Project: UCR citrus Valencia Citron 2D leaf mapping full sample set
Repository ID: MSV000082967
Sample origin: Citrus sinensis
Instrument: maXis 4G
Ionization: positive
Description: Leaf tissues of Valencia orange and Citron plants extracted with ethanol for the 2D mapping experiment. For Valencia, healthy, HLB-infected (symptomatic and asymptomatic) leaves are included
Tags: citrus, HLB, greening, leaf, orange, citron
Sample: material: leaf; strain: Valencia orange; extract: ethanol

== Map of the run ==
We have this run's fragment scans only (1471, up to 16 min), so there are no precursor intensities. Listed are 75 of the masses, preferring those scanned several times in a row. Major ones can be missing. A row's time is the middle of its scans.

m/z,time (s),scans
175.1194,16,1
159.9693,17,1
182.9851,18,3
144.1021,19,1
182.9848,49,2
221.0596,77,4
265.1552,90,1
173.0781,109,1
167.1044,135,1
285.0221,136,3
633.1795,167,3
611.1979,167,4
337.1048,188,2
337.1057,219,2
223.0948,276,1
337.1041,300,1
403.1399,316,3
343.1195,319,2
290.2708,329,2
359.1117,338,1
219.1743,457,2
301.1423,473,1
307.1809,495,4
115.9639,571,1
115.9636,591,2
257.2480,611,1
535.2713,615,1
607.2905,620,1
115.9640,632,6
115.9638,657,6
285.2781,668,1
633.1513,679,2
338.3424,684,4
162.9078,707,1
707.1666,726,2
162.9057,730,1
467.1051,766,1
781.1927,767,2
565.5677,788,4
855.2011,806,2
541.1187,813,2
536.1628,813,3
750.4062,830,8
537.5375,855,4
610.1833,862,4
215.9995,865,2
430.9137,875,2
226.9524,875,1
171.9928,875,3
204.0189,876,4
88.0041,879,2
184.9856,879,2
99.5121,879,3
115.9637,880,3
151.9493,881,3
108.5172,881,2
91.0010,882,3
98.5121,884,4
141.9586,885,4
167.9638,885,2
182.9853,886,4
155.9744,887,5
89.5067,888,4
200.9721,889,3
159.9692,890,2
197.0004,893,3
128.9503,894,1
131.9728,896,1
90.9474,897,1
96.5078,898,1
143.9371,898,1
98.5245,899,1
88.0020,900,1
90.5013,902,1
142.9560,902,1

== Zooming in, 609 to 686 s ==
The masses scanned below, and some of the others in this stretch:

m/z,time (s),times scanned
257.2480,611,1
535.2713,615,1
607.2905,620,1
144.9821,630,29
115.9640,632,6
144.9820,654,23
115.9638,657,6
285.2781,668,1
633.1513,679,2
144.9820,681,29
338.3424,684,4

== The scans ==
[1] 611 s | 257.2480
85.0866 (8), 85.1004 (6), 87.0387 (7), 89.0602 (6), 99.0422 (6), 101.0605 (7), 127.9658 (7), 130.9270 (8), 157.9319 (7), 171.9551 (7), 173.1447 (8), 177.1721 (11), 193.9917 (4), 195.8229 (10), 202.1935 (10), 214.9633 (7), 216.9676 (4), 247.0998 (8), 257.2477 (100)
Tentative composition C16H33O2+. This scan alone may not settle the call.

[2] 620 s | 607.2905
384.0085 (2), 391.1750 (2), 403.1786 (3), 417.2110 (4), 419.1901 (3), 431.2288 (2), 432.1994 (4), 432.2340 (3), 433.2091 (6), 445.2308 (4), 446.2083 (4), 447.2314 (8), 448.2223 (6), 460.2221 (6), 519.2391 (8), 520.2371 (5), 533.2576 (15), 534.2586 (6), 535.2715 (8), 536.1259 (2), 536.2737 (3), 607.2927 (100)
Tentative composition C36H39N4O5+. This scan alone may not settle the call. Confidence 0.77.
Possible structures for C36H38N4O5 [M+H]+ (probability):
- C=CC1=C(C)C2=NC1=CC1=NC(=CC3=NC(=Cc4[nH]c(c(=C(C)O)c4C)=C2)C(C)=C3CCC(=O)OC)C(CCC(=O)OC)=C1C 15%
- C=CC1=C(C)C2=NC1=Cc1[nH]c(c(=C(C)O)c1C)=CC1=NC(=CC3=NC(=C2)C(C)=C3CCC(=O)OC)C(CCC(=O)OC)=C1C 13%
- C=Cc1c(C)c2cc3[nH]c(c(C)c3C=C)c(=O)c3nc(cc4[nH]c(cc1[nH]2)c(C)c4CCC(=O)OC)C(CCC(=O)OC)=C3C 8%
- C=Cc1c(C)c2cc3nc(cc4[nH]c(cc5nc(cc1[nH]2)C1(C)OC51C=C)c(C)c4CCC(=O)OC)C(CCC(=O)OC)=C3C 7%
- C=CC1=C(C)C2=NC1=CC1=C(O)C(C)(C=C)C(=CC3=NC(=CC4=NC(=C2)C(C)=C4CCC(=O)OC)C(CCC(=O)OC)=C3C)N1 4%
- something else 53%
Assigned peaks:
- 607.2927: C36H39N4O5+ precursor
- 535.2715: C33H35N4O3+ (C3H4O2 lost)
- 533.2576: C33H33N4O3+ (C3H6O2 lost)
- 519.2391: C32H31N4O3+ (C4H8O2 lost)
- 447.2314: C32H31O2+
- 433.2091: C26H29N2O4+
- 432.2340: C31H30NO+
- 417.2110: C21H29N4O5+
- 391.1750: C22H23N4O3+

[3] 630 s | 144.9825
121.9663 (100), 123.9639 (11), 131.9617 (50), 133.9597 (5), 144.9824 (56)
Reads as inorganic or metal-containing ion. Confidence 0.80.

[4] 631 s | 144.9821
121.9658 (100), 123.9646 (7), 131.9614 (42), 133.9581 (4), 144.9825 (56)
Reads as inorganic or metal-containing ion. Confidence 0.80.

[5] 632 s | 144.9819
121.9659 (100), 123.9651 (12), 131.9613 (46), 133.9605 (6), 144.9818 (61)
Reads as inorganic or metal-containing ion. Confidence 0.80.

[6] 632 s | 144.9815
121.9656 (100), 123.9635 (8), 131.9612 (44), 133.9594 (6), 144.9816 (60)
Reads as inorganic or metal-containing ion. Confidence 0.80.

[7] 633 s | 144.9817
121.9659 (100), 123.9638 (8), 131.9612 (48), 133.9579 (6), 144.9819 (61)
Reads as inorganic or metal-containing ion. Confidence 0.80.

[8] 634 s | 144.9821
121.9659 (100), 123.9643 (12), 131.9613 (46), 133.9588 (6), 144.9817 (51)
Reads as inorganic or metal-containing ion. Confidence 0.80.

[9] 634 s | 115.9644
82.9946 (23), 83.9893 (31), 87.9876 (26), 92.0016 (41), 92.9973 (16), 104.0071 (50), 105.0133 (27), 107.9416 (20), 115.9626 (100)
Reads as inorganic or metal-containing ion. This scan alone may not settle the call. Confidence 0.73.

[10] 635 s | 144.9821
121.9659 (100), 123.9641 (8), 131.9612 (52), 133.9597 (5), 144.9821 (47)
Reads as inorganic or metal-containing ion. Confidence 0.80.

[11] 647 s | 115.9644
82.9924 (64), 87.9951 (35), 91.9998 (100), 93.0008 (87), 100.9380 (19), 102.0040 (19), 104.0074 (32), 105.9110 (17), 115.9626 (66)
Reads as inorganic or metal-containing ion. This scan alone may not settle the call. Confidence 0.66.

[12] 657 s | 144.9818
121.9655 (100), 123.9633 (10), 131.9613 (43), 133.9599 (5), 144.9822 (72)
Reads as inorganic or metal-containing ion. Confidence 0.80.

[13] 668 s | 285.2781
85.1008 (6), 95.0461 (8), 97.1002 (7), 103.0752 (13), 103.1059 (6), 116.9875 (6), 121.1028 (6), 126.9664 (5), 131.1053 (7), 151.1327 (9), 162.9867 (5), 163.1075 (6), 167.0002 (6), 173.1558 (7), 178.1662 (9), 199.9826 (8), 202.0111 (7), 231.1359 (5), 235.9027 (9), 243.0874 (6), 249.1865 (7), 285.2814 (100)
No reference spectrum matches. No confident formula.

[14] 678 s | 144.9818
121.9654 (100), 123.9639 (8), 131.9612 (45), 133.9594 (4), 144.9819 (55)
Reads as inorganic or metal-containing ion. Confidence 0.80.

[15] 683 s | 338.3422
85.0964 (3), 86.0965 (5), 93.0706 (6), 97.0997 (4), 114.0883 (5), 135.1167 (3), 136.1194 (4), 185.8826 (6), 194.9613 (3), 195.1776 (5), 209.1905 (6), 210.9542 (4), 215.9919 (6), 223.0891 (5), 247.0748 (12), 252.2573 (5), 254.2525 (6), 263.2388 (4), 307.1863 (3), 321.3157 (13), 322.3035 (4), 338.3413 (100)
Tentative composition C22H44NO+.

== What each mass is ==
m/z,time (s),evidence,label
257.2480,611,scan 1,tentatively C16H33O2+
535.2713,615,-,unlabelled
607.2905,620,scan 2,tentatively C36H39N4O5+
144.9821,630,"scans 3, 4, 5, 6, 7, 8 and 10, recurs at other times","probably an inorganic or metal-containing ion (perhaps background, or a peak's tail)"
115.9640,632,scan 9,probably an inorganic or metal-containing ion
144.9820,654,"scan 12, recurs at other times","probably an inorganic or metal-containing ion (perhaps background, or a peak's tail)"
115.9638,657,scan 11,probably an inorganic or metal-containing ion
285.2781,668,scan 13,unlabelled
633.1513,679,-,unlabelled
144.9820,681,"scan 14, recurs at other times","probably an inorganic or metal-containing ion (perhaps background, or a peak's tail)"
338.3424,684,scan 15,tentatively C22H44NO+